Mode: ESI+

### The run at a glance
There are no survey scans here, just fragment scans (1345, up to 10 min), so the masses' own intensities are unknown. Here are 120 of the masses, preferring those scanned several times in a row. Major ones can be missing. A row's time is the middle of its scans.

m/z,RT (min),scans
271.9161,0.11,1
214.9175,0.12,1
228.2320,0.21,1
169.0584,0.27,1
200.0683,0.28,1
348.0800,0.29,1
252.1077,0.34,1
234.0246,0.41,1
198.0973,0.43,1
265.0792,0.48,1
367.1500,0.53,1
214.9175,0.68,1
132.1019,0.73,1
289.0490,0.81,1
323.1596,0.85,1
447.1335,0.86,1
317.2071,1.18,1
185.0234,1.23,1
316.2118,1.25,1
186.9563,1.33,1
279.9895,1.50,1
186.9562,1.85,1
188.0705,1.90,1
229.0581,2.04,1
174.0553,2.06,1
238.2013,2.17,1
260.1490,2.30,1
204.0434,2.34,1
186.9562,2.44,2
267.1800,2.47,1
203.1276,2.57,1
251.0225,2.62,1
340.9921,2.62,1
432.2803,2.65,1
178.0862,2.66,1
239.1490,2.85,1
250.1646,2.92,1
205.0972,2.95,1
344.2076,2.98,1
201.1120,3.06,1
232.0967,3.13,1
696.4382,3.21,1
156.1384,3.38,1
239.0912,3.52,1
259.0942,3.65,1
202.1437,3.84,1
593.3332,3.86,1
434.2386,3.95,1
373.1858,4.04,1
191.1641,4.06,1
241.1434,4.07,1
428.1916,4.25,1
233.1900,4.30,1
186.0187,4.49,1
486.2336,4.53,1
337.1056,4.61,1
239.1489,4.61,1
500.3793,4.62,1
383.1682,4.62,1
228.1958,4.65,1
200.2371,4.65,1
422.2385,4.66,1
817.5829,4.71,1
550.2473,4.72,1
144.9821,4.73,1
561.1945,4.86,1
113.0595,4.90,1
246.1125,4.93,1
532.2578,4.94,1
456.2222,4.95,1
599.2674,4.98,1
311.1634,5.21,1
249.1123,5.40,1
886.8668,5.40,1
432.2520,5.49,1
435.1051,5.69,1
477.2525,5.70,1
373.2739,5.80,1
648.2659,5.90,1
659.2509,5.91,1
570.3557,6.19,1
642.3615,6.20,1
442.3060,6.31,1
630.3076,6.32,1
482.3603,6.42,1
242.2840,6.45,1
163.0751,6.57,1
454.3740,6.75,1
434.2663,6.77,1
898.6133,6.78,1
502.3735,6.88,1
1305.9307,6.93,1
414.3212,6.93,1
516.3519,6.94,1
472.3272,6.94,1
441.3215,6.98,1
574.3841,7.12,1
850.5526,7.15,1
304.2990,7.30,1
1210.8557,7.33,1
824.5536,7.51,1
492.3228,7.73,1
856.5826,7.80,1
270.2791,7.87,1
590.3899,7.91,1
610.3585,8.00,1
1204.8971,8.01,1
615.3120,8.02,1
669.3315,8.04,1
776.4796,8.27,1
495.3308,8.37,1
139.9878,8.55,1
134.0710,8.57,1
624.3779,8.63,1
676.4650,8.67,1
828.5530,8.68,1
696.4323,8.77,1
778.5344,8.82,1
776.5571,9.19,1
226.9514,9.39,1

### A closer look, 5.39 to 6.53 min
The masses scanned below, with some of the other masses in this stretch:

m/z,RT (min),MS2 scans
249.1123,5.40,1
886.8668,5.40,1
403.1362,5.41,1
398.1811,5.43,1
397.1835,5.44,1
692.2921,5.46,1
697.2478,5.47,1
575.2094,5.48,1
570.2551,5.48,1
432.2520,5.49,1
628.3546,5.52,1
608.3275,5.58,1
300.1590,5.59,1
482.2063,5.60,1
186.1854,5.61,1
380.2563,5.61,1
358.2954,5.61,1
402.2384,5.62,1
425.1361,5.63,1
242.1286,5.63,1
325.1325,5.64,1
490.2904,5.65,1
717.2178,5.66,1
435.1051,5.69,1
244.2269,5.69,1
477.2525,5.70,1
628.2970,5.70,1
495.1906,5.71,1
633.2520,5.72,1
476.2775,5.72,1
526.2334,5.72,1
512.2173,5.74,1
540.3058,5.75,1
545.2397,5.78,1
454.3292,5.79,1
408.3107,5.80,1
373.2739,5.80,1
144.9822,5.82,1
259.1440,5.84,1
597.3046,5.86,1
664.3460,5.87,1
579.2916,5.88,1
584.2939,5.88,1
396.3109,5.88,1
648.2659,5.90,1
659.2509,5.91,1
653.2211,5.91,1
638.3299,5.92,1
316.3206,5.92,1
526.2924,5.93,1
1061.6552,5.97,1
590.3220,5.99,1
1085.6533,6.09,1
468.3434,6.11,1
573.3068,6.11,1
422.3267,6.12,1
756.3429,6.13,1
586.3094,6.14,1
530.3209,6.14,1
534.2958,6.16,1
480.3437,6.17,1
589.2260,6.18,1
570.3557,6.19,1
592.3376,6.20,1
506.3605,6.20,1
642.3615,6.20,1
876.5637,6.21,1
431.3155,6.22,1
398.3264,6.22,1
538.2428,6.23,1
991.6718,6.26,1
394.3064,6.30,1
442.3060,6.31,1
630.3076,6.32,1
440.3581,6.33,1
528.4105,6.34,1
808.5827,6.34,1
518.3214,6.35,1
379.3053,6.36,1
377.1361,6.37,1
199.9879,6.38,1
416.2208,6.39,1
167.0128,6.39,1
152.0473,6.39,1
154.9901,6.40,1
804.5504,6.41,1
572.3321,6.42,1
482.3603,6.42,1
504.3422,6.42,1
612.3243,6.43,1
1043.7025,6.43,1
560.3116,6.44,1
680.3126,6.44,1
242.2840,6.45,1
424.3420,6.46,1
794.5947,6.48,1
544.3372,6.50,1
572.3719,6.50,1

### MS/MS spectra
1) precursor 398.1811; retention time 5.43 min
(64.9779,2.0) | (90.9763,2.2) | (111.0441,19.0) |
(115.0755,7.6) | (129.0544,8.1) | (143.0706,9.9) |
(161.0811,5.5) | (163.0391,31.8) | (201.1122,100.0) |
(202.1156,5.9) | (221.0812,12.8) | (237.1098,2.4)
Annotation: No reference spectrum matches. Tentative formulas, best first: C19H28NO8+ 0.71. If right, neutral C19H24O8, [M+NH4]+. Assuming C19H28NO8+: assigned product ions: 221.0812 C12H13O4+, 201.1122 C10H17O4+, 163.0391 C9H7O3+, 161.0811 C7H13O4+, 143.0706 C7H11O3+, 129.0544 C6H9O3+, 115.0755 C6H11O2+, 111.0441 C6H7O2+.

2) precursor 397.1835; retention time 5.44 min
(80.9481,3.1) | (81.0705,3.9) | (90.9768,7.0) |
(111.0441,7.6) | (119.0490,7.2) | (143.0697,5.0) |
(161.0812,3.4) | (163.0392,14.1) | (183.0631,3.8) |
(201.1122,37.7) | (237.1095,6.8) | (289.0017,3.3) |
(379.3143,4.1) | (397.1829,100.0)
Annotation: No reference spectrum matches. Tentative formulas, best first: C18H30NaO8+ 0.47. Small ions: 161.0812 C7H13O4+, 111.0441 C6H7O2+, 81.0705 C6H9+.

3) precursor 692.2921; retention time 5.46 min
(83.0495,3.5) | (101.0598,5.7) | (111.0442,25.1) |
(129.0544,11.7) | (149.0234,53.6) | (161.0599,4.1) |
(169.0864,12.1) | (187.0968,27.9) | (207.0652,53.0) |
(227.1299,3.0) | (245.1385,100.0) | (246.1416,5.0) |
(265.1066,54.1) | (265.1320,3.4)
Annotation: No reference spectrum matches. No formula scored well. Small ions: 169.0864 C9H13O3+, 129.0544 C6H9O3+, 111.0442 C6H7O2+, 101.0598 C5H9O2+.

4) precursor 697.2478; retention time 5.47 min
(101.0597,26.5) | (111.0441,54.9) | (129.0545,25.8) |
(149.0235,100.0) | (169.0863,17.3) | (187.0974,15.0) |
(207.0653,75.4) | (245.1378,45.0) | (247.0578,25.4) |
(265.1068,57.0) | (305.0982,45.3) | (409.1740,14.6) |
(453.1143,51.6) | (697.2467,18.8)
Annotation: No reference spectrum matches. No formula scored well. Small ions: 169.0863 C9H13O3+, 129.0545 C6H9O3+, 111.0441 C6H7O2+, 101.0597 C5H9O2+.

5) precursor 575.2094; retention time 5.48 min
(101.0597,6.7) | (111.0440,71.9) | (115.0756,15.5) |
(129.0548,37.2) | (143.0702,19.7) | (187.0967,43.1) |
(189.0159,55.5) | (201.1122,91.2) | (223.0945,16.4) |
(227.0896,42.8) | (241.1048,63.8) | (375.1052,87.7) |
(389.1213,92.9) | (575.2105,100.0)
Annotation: Likely formula C27H36O12 ([M+Na]+, ion C27H36NaO12+). Estimated probability 0.96.
Peaks:
- 101.0597 C5H9O2+
- 111.0440 C6H7O2+
- 115.0756 C6H11O2+
- 129.0548 C6H9O3+
- 143.0702 C7H11O3+
- 187.0967 C9H15O4+
- 189.0159 C8H6NaO4+
- 201.1122 C10H17O4+
- 223.0945 C10H16NaO4+
- 227.0896 C9H16NaO5+
- 241.1048 C10H18NaO5+
- 375.1052 C17H20NaO8+
- 389.1213 C18H22NaO8+
- 575.2105 precursor

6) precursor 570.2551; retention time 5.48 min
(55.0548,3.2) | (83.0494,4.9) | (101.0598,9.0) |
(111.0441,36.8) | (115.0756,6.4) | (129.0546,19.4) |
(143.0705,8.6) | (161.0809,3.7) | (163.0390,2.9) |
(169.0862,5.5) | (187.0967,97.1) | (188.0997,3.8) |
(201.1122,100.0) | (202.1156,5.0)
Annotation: Appears at about the same time as scan 5, and the two masses fit one molecule, C27H36O12, as [M+Na]+ there and [M+NH4]+ here. The ion is then C27H40NO12+.
Peaks:
- 83.0494 C5H7O+
- 101.0598 C5H9O2+
- 111.0441 C6H7O2+
- 115.0756 C6H11O2+
- 129.0546 C6H9O3+
- 143.0705 C7H11O3+
- 169.0862 C9H13O3+
- 187.0967 C9H15O4+
- 201.1122 C10H17O4+

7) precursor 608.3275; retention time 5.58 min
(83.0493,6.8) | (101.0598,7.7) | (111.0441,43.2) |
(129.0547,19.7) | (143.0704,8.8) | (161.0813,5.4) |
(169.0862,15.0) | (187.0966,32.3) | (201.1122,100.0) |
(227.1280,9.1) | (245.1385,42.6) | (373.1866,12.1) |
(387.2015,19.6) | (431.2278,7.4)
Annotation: Likely formula C28H46O13 ([M+NH4]+, ion C28H50NO13+). Estimated probability 0.99.
Peaks:
- 83.0493 C5H7O+
- 101.0598 C5H9O2+
- 111.0441 C6H7O2+
- 129.0547 C6H9O3+
- 143.0704 C7H11O3+
- 161.0813 C7H13O4+
- 169.0862 C9H13O3+
- 187.0966 C9H15O4+
- 201.1122 C10H17O4+
- 227.1280 C12H19O4+
- 245.1385 C12H21O5+
- 373.1866 C18H29O8+
- 387.2015 C19H31O8+
- 431.2278 C21H35O9+

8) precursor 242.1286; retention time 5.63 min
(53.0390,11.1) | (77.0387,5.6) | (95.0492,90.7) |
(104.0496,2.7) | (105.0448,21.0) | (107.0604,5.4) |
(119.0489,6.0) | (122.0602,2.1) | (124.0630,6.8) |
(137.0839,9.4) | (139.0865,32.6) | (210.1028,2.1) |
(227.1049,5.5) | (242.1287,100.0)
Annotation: Likely formula C14H15N3O ([M+H]+, ion C14H16N3O+). Estimated probability 0.99. Likely class: Benzene and substituted derivatives.
Chance of each structure for C14H15N3O [M+H]+:
- 46% 2-methoxy-5-methyl-4-phenyldiazenylaniline, COc1cc(N=Nc2ccccc2)c(C)cc1N
- 9% 5-methoxy-2-methyl-4-phenyldiazenylaniline, COc1cc(N)c(C)cc1N=Nc1ccccc1
- 4% 5-methoxy-2-methyl-3-phenyldiazenylaniline, COc1cc(N)c(C)c(N=Nc2ccccc2)c1
- 41% something else
Peaks:
- 53.0390 C4H5+
- 77.0387 C6H5+
- 95.0492 C6H7O+
- 105.0448 C6H5N2+
- 107.0604 C6H7N2+
- 119.0489 C8H7O+
- 137.0839 C8H11NO+•
- 139.0865 C7H11N2O+
- 242.1287 precursor

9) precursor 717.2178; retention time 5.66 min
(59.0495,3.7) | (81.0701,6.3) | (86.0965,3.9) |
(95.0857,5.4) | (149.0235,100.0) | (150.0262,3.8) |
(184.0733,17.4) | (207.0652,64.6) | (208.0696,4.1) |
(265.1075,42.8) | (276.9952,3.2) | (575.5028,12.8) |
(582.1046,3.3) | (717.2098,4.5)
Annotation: Ion formula probably C36H38NaO14+. Estimated probability 0.66. Likely class: Carboxylic acids and derivatives.
Chance of each structure for C36H38O14 [M+Na]+:
- 13% CC(O)COC(=O)c1ccc(C(=O)OCC(C)OC(=O)c2ccc(C(=O)OCC(C)OC(=O)c3ccc(C(=O)OCC(C)O)cc3)cc2)cc1
- 6% CC(O)COC(=O)c1ccccc1C(=O)OCC(C)OC(=O)c1ccccc1C(=O)OC(C)COC(=O)c1ccccc1C(=O)OCC(C)O (in silico)
- 3% CC(O)COC(=O)c1ccccc1C(=O)OC(C)COC(=O)c1ccccc1C(=O)OCC(C)OC(=O)c1ccccc1C(=O)OCC(C)O (in silico)
- 78% something else
Peaks:
- 81.0701 C6H9+
- 95.0857 C7H11+
- 149.0235 C8H5O3+
- 207.0652 C11H11O4+
- 265.1075 C14H17O5+
- 717.2098 precursor

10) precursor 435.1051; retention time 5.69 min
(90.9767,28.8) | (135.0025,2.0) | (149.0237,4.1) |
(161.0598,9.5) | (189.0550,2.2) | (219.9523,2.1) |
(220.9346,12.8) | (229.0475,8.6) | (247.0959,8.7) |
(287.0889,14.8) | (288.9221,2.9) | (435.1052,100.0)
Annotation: Ion formula probably C22H20NaO8+. Estimated probability 0.72.
Peaks:
- 149.0237 C8H5O3+
- 161.0598 C10H9O2+
- 189.0550 C11H9O3+
- 229.0475 C11H10NaO4+
- 247.0959 C14H15O4+
- 287.0889 C14H16NaO5+
- 435.1052 precursor

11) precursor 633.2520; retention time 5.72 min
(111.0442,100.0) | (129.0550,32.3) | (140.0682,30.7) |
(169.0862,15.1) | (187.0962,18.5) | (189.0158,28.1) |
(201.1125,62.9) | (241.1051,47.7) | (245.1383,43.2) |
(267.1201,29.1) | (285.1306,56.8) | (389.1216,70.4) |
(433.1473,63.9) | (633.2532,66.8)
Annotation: Ion formula probably C30H42NaO13+. Estimated probability 0.54.
Peaks:
- 111.0442 C6H7O2+
- 129.0550 C6H9O3+
- 169.0862 C9H13O3+
- 187.0962 C9H15O4+
- 189.0158 C8H6NaO4+
- 201.1125 C10H17O4+
- 241.1051 C10H18NaO5+
- 245.1383 C12H21O5+
- 267.1201 C12H20NaO5+
- 285.1306 C12H22NaO6+
- 389.1216 C18H22NaO8+
- 433.1473 C20H26NaO9+
- 633.2532 precursor

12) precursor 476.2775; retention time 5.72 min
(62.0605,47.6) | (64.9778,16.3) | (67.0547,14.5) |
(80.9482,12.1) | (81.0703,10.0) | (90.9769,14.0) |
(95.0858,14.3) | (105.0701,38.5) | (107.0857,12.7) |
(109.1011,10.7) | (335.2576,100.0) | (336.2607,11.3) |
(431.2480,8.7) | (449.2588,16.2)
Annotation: Composition C23H43NO7P+; not identified further. Estimated probability 1.00. Likely class: Glycerophospholipids.
Peaks:
- 62.0605 C2H8NO+
- 67.0547 C5H7+
- 81.0703 C6H9+
- 95.0858 C7H11+
- 105.0701 C8H9+
- 107.0857 C8H11+
- 109.1011 C8H13+
- 335.2576 C21H35O3+

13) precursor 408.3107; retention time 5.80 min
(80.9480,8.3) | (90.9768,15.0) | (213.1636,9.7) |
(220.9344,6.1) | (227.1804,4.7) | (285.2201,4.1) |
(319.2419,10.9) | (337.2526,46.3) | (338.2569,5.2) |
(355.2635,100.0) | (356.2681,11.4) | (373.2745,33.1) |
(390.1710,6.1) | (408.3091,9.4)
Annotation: [M+NH4]+ of C24H38O4; a weak lead is 7alpha-hydroxy-3-oxo-5beta-cholan-24-oate, CC(CCC(=O)O)C1CCC2C3C(O)CC4CC(=O)CCC4(C)C3CCC12C or something close to it. Estimated probability 0.66. Likely class: Steroids and steroid derivatives.
Chance of each structure for C24H38O4 [M+NH4]+:
- 40% 7alpha-hydroxy-3-oxo-5beta-cholan-24-oate, CC(CCC(=O)O)C1CCC2C3C(O)CC4CC(=O)CCC4(C)C3CCC12C
- 24% 12alpha-hydroxy-3-oxo-5beta-cholan-24-oate, CC(CCC(=O)O)C1CCC2C3CCC4CC(=O)CCC4(C)C3CC(O)C12C
- 6% 3beta-Hydroxy-11-oxo-5beta-cholan-24-oic Acid, CC(CCC(=O)O)C1CCC2C3CCC4CC(O)CCC4(C)C3C(=O)CC12C
- 5% CC(CCC(=O)O)C1CCC2C3CC(=O)C4CC(O)CCC4(C)C3CCC12C
- 25% something else
Peaks:
- 213.1636 C16H21+
- 319.2419 C24H31+
- 337.2526 C24H33O+
- 355.2635 C24H35O2+ (2 H2O + NH3 lost)
- 373.2745 C24H37O3+ (H2O + NH3 lost)
- 408.3091 precursor

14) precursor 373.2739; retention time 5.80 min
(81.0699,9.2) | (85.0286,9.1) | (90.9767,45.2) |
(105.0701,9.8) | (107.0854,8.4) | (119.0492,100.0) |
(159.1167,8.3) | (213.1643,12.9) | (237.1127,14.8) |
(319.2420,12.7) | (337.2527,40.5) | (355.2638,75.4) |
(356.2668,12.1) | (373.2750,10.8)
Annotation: Comes out with scan 13, and the two masses fit one molecule, C24H38O4, as [M+NH4]+ there and [M+H-H2O]+ here. That would make the ion C24H37O3+.
Peaks:
- 81.0699 C6H9+
- 85.0286 C4H5O2+
- 105.0701 C8H9+
- 107.0854 C8H11+
- 119.0492 C8H7O+
- 159.1167 C12H15+
- 213.1643 C16H21+
- 319.2420 C24H31+ (3 H2O lost)
- 337.2527 C24H33O+ (2 H2O lost)
- 355.2638 C24H35O2+ (H2O lost)
- 373.2750 precursor

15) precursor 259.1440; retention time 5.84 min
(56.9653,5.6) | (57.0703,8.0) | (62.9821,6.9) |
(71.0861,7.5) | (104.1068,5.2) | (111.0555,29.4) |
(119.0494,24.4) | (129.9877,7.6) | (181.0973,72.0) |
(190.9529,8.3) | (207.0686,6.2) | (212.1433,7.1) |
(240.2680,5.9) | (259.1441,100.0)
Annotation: Ion formula probably C15H19N2O2+. Estimated probability 0.76.
Peaks:
- 57.0703 C4H9+
- 71.0861 C5H11+
- 104.1068 C5H14NO+
- 111.0555 C5H7N2O+
- 119.0494 C8H7O+
- 181.0973 C9H13N2O2+ (C6H6 lost)
- 259.1441 precursor

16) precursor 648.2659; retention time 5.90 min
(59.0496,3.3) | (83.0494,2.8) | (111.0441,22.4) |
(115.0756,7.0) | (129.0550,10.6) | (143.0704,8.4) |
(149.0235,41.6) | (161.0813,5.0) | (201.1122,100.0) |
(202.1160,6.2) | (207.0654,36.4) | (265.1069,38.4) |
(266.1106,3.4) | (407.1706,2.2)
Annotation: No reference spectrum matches. No formula scored well. Small ions: 161.0813 C7H13O4+, 143.0704 C7H11O3+, 129.0550 C6H9O3+, 115.0756 C6H11O2+, 111.0441 C6H7O2+.

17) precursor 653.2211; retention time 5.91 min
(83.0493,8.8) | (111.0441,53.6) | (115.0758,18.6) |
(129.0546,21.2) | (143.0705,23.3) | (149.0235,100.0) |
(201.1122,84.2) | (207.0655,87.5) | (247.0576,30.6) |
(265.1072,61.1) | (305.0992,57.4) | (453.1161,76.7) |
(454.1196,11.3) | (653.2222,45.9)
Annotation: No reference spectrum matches. Tentative formulas, best first: C32H38NaO13+ 0.21. Small ions: 143.0705 C7H11O3+, 129.0546 C6H9O3+, 115.0758 C6H11O2+, 111.0441 C6H7O2+, 83.0493 C5H7O+.

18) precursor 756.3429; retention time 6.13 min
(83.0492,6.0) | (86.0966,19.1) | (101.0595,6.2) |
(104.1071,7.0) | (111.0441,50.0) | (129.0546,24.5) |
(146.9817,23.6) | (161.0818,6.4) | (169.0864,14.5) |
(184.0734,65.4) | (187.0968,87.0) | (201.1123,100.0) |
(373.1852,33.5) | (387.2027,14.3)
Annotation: Ion C41H48ClFN7O4+; neutral C41H47ClFN7O4, RDBE 21; structure open.
Peaks:
- 83.0492 C5H7O+
- 86.0966 C5H12N+
- 101.0595 C5H9O2+
- 104.1071 C5H14NO+
- 129.0546 C6H9O3+
- 187.0968 C9H15O4+
- 201.1123 C10H17O4+
- 373.1852 C22H27ClFN2+
- 387.2027 C20H27N4O4+

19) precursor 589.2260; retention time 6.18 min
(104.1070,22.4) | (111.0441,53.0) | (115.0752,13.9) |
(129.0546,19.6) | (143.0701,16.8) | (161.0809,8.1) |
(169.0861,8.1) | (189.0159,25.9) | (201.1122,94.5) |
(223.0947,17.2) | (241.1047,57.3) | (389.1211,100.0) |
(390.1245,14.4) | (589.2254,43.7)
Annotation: Ion formula probably C28H38NaO12+. Estimated probability 0.54.
Peaks:
- 111.0441 C6H7O2+
- 115.0752 C6H11O2+
- 129.0546 C6H9O3+
- 143.0701 C7H11O3+
- 161.0809 C7H13O4+
- 169.0861 C9H13O3+
- 189.0159 C8H6NaO4+
- 201.1122 C10H17O4+
- 223.0947 C10H16NaO4+
- 241.1047 C10H18NaO5+
- 389.1211 C18H22NaO8+
- 589.2254 precursor

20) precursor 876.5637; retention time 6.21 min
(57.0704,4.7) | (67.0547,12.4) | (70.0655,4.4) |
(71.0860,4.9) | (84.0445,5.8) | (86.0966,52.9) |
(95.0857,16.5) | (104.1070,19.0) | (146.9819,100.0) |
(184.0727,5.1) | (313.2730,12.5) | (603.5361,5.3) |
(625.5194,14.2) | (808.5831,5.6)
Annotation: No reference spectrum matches. No formula scored well. Small ions: 104.1070 C5H14NO+, 95.0857 C7H11+, 86.0966 C5H12N+, 84.0445 C4H6NO+, 67.0547 C5H7+.

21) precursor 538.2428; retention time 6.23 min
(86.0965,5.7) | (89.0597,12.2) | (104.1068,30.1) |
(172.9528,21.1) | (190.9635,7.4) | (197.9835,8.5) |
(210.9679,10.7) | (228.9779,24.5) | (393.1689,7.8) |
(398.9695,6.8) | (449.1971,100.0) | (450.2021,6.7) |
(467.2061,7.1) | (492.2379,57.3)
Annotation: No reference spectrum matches. No formula scored well. Neutral losses: CH2O2 to 492.2379. Small ions: 104.1068 C5H14NO+, 89.0597 C4H9O2+, 86.0965 C5H12N+.

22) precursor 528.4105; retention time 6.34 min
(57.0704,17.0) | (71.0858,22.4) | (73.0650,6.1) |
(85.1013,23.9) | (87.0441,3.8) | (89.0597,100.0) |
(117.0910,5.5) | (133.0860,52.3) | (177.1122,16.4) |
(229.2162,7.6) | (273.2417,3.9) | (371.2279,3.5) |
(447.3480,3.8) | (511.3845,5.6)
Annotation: Likely CCCCCCCCCCOCCOCCOCCOCCOCCOCCOCCOCCO or a close isomer (C26H54O9, [M+NH4]+). Estimated probability 0.71. Likely class: Organooxygen compounds.
Peaks:
- 57.0704 C4H9+
- 71.0858 C5H11+
- 73.0650 C4H9O+
- 85.1013 C6H13+
- 89.0597 C4H9O2+
- 117.0910 C6H13O2+
- 133.0860 C6H13O3+
- 177.1122 C8H17O4+
- 229.2162 C14H29O2+
- 511.3845 C26H55O9+ (NH3 lost)

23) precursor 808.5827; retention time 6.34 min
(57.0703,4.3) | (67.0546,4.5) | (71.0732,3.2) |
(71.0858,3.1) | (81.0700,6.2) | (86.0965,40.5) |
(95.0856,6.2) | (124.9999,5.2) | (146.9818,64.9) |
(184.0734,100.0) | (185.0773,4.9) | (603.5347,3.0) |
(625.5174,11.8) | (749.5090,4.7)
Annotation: Ion formula probably C44H84NNaO8P+. Estimated probability 0.52.
Peaks:
- 57.0703 C4H9+
- 67.0546 C5H7+
- 81.0700 C6H9+
- 86.0965 C5H12N+
- 95.0856 C7H11+
- 146.9818 C2H5NaO4P+
- 749.5090 C41H75NaO8P+ (C3H9N lost)

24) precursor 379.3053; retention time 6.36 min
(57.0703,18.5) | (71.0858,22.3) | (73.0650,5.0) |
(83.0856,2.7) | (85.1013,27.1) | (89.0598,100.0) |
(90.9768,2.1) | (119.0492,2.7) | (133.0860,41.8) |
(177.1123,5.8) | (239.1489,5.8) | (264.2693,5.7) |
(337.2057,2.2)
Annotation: [M+H]+ of C20H42O6; a weak lead is 2-[2-[2-[2-(2-decoxyethoxy)ethoxy]ethoxy]ethoxy]ethanol, CCCCCCCCCCOCCOCCOCCOCCOCCO or something close to it. Estimated probability 0.62. Likely class: Organooxygen compounds.
Peaks:
- 57.0703 C4H9+
- 71.0858 C5H11+
- 73.0650 C4H9O+
- 85.1013 C6H13+
- 89.0598 C4H9O2+
- 133.0860 C6H13O3+
- 177.1123 C8H17O4+
- 239.1489 C10H23O6+

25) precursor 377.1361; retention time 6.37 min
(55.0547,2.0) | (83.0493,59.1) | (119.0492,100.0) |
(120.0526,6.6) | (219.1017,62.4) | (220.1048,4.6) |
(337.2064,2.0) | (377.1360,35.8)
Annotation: Ion formula probably C21H22NaO5+. Estimated probability 0.59. Likely class: Benzene and substituted derivatives.
Peaks:
- 83.0493 C5H7O+
- 119.0492 C8H7O+
- 219.1017 C13H15O3+
- 377.1360 precursor

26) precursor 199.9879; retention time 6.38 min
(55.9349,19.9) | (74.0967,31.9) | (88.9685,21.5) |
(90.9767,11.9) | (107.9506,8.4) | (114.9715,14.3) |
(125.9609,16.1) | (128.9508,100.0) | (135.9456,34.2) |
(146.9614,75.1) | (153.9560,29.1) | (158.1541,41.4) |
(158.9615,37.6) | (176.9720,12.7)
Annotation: Likely inorganic or metal-containing ion. Estimated probability 0.80.

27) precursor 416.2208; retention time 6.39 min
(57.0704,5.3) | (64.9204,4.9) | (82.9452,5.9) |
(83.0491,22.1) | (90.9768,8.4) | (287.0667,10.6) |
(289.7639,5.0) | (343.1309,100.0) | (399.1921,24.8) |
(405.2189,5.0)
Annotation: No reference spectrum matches. Tentative formulas, best first: C20H35NO6P+ 0.19. Small ions: 83.0491 C5H7O+, 57.0704 C4H9+.

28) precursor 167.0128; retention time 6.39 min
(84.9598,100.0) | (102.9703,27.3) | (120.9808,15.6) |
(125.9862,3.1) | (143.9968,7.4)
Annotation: Likely inorganic or metal-containing ion. Estimated probability 0.80.

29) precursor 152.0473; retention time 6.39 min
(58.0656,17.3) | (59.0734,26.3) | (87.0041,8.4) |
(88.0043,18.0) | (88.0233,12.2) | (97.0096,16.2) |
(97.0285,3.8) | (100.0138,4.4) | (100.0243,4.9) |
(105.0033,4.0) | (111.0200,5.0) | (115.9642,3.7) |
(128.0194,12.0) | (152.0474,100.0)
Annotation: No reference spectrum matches. No formula scored well. Small ions: 97.0285 C5H5O2+, 58.0656 C3H8N+.

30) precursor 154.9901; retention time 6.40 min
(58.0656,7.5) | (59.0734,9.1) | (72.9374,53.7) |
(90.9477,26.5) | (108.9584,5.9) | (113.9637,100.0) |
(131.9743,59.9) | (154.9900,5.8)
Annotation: Likely inorganic or metal-containing ion. Estimated probability 0.80.

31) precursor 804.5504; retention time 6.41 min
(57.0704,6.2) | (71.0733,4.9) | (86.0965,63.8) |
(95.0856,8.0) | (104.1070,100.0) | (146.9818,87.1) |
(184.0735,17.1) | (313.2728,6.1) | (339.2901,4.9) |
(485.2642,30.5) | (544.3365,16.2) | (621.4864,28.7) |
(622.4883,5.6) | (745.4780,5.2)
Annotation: Likely formula C44H80NO8P ([M+Na]+, ion C44H80NNaO8P+). Estimated probability 0.91. Likely class: Glycerophospholipids.
Peaks:
- 57.0704 C4H9+
- 86.0965 C5H12N+
- 95.0856 C7H11+
- 104.1070 C5H14NO+
- 146.9818 C2H5NaO4P+
- 313.2728 C19H37O3+
- 339.2901 C21H39O3+
- 485.2642 C23H43NaO7P+
- 544.3365 C26H52NNaO7P+
- 745.4780 C41H71NaO8P+ (C3H9N lost)

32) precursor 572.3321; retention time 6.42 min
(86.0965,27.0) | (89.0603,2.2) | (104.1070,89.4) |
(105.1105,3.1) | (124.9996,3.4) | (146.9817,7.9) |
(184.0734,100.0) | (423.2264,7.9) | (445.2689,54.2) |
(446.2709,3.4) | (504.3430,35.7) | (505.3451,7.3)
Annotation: Ion formula probably C27H52NNaO8P+. This ion alone may not settle the call. Estimated probability 0.69.
Peaks:
- 86.0965 C5H12N+
- 104.1070 C5H14NO+
- 146.9817 C2H5NaO4P+
- 423.2264 C21H37NaO5P+
- 445.2689 C21H43NaO6P+

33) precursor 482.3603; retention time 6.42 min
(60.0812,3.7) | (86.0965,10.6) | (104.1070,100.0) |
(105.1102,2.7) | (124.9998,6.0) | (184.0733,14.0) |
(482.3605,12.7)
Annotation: Lipid LPC O-16:0 (C24H52NO6P, [M+H]+), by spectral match. Class: ether lysophosphatidylcholine.
Peaks:
- 60.0812 C3H10N+
- 86.0965 C5H12N+
- 104.1070 C5H14NO+
- 124.9998 C2H6O4P+
- 184.0733 C5H15NO4P+
- 482.3605 precursor

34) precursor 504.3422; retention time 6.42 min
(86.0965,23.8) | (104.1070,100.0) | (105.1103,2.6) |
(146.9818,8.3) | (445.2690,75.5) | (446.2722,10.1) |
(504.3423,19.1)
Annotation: Appears at about the same time as scan 33, and the two masses fit one molecule, C24H52NO6P, as [M+H]+ there and [M+Na]+ here. So this ion is probably C24H52NNaO6P+.
Peaks:
- 86.0965 C5H12N+
- 104.1070 C5H14NO+
- 146.9818 C2H5NaO4P+
- 445.2690 C21H43NaO6P+ (C3H9N lost)
- 504.3423 precursor

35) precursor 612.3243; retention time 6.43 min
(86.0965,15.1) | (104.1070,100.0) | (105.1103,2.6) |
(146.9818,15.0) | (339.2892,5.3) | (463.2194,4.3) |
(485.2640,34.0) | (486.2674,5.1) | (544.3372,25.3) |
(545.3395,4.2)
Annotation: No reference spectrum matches. No formula scored well. Small ions: 104.1070 C5H14NO+, 86.0965 C5H12N+.

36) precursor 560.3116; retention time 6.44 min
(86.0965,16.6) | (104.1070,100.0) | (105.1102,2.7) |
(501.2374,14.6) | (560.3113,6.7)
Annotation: Likely the lipid LPC 18:1 (C26H52NO7P, [M+K]+). Estimated probability 0.89.
Peaks:
- 86.0965 C5H12N+
- 104.1070 C5H14NO+
- 501.2374 C23H43KO7P+ (C3H9N lost)
- 560.3113 precursor

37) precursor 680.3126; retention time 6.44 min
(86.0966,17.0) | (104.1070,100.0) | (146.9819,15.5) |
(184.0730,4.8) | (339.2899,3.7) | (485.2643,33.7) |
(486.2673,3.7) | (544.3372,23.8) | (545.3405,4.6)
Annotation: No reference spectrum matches. No formula scored well. Small ions: 104.1070 C5H14NO+, 86.0966 C5H12N+.

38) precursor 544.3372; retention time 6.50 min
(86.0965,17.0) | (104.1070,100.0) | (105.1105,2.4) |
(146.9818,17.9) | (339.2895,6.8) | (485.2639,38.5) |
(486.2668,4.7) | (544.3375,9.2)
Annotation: Comes out with scan 36, and together they fit one molecule, C26H52NO7P, as [M+K]+ there and [M+Na]+ here. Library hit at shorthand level: LPC 18:1 | C26H52NO7P | [M+Na]+. Double-bond position and branching are not determined. Compound class: lysophosphatidylcholine.
Peaks:
- 86.0965 C5H12N+
- 104.1070 C5H14NO+
- 146.9818 C2H5NaO4P+
- 339.2895 C21H39O3+
- 485.2639 C23H43NaO7P+ (C3H9N lost)
- 544.3375 precursor

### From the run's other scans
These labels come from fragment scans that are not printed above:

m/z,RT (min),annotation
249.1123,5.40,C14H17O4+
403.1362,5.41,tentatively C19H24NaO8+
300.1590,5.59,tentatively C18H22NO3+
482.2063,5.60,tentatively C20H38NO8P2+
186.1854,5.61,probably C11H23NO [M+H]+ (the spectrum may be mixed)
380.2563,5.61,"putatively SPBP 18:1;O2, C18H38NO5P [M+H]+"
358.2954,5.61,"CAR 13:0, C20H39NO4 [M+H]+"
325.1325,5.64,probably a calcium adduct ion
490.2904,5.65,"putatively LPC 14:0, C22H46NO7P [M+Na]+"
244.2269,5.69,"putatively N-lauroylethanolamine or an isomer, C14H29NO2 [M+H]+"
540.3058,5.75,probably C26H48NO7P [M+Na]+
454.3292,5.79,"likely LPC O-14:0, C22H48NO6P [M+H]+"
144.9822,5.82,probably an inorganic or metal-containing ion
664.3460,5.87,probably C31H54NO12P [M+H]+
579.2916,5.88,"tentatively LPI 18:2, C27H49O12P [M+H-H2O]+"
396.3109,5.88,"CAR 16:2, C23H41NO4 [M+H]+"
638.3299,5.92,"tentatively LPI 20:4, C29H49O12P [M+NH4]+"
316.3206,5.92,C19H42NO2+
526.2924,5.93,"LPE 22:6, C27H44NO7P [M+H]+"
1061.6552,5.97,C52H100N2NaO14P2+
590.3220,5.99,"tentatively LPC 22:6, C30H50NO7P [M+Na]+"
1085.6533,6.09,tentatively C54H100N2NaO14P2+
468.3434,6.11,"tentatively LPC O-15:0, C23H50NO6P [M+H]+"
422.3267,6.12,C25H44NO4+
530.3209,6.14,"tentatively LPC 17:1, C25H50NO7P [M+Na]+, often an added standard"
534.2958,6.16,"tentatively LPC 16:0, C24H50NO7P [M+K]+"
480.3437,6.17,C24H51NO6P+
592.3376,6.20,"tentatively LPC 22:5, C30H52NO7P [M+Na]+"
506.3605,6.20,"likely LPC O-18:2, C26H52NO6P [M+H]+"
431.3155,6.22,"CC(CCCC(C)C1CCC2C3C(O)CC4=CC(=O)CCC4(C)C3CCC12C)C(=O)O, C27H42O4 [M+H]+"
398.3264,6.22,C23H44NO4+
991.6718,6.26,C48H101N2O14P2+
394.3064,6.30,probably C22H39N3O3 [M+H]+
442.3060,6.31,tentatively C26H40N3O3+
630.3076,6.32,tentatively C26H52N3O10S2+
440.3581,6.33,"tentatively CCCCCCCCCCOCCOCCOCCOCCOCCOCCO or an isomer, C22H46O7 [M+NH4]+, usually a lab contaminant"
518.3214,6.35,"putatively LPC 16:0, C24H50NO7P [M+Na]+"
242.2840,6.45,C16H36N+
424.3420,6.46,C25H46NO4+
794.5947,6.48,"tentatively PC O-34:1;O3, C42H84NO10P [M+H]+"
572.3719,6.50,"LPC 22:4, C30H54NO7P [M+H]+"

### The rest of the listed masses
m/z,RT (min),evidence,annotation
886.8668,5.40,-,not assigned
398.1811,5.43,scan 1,not assigned
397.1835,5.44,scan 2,not assigned
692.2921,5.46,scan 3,not assigned
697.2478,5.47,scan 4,not assigned
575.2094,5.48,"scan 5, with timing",probably [M+Na]+ of the molecule that gives 570.2551 (C27H36O12)
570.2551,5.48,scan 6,probably C27H36O12 [M+NH4]+
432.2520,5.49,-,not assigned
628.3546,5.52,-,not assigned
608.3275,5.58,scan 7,probably C28H46O13 [M+NH4]+
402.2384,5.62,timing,probably [M+Na]+ of the molecule that gives 380.2563 (putatively SPBP 18:1;O2)
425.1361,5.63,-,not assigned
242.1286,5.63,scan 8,probably C14H15N3O [M+H]+
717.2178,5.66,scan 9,tentatively C36H38NaO14+
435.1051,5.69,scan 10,tentatively C22H20NaO8+
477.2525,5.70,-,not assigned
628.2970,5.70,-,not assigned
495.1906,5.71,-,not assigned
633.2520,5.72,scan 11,tentatively C30H42NaO13+
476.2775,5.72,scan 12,C23H43NO7P+
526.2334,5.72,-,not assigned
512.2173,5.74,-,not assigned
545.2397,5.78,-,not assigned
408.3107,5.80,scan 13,"tentatively 7alpha-hydroxy-3-oxo-5beta-cholan-24-oate or an isomer, C24H38O4 [M+NH4]+"
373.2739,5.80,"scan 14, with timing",probably [M+H-H2O]+ of the molecule that gives 408.3107 (tentatively 7alpha-hydroxy-3-oxo-5beta-cholan-24-oate or an isomer)
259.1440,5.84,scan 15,tentatively C15H19N2O2+
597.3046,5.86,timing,probably [M+H]+ of the molecule that gives 579.2916 (tentatively LPI 18:2)
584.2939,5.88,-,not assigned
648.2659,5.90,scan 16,not assigned
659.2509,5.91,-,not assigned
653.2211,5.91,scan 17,not assigned
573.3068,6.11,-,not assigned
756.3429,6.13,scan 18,C41H48ClFN7O4+
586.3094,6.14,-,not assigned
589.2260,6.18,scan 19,tentatively C28H38NaO12+
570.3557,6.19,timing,probably [M+H]+ of the molecule that gives 592.3376 (tentatively LPC 22:5)
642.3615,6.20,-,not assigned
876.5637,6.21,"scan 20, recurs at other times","not assigned (perhaps background, or a peak's tail)"
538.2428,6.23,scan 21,not assigned
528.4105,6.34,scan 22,"likely CCCCCCCCCCOCCOCCOCCOCCOCCOCCOCCOCCO or an isomer, C26H54O9 [M+NH4]+, usually a lab contaminant"
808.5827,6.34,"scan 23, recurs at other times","tentatively C44H84NNaO8P+ (perhaps background, or a peak's tail)"
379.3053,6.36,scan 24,"tentatively 2-[2-[2-[2-(2-decoxyethoxy)ethoxy]ethoxy]ethoxy]ethanol or an isomer, C20H42O6 [M+H]+, usually a lab contaminant"
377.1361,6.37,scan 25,tentatively C21H22NaO5+
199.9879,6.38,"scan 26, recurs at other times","probably an inorganic or metal-containing ion (perhaps background, or a peak's tail)"
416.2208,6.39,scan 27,not assigned
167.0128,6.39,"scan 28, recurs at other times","probably an inorganic or metal-containing ion (perhaps background, or a peak's tail)"
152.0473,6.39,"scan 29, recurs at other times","not assigned (perhaps background, or a peak's tail)"
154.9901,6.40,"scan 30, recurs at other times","probably an inorganic or metal-containing ion (perhaps background, or a peak's tail)"
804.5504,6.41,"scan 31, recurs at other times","probably C44H80NO8P [M+Na]+ (perhaps background, or a peak's tail)"
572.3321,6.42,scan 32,tentatively C27H52NNaO8P+
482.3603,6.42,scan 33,"putatively LPC O-16:0, C24H52NO6P [M+H]+"
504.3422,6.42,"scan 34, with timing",probably [M+Na]+ of the molecule that gives 482.3603 (putatively LPC O-16:0)
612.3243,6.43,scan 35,not assigned
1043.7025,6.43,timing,probably [2M+H]+ of the molecule that gives 544.3372 (putatively LPC 18:1)
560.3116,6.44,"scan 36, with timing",probably [M+K]+ of the molecule that gives 544.3372 (putatively LPC 18:1)
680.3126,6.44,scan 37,not assigned
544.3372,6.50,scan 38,"putatively LPC 18:1, C26H52NO7P [M+Na]+"

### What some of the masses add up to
- At 5.48 min, 2 masses probably come from one molecule, C27H36O12: 570.2551 [M+NH4]+ and 575.2094 [M+Na]+.
- At 5.61 min, 2 masses probably come from one molecule, putatively SPBP 18:1;O2 (C18H38NO5P): 380.2563 [M+H]+ and 402.2384 [M+Na]+.
- At 5.80 min, 2 masses probably come from one molecule, tentatively 7alpha-hydroxy-3-oxo-5beta-cholan-24-oate or an isomer (C24H38O4): 408.3107 [M+NH4]+ and 373.2739 [M+H-H2O]+.
- At 5.88 min, 2 masses probably come from one molecule, tentatively LPI 18:2 (C27H49O12P): 579.2916 [M+H-H2O]+ and 597.3046 [M+H]+.
- At 6.20 min, 2 masses probably come from one molecule, tentatively LPC 22:5 (C30H52NO7P): 592.3376 [M+Na]+ and 570.3557 [M+H]+.
- At 6.42 min, 2 masses probably come from one molecule, putatively LPC O-16:0 (C24H52NO6P): 482.3603 [M+H]+ and 504.3422 [M+Na]+.
- At 6.50 min, 3 masses probably come from one molecule, putatively LPC 18:1 (C26H52NO7P): 544.3372 [M+Na]+, 560.3116 [M+K]+ and 1043.7025 [2M+H]+.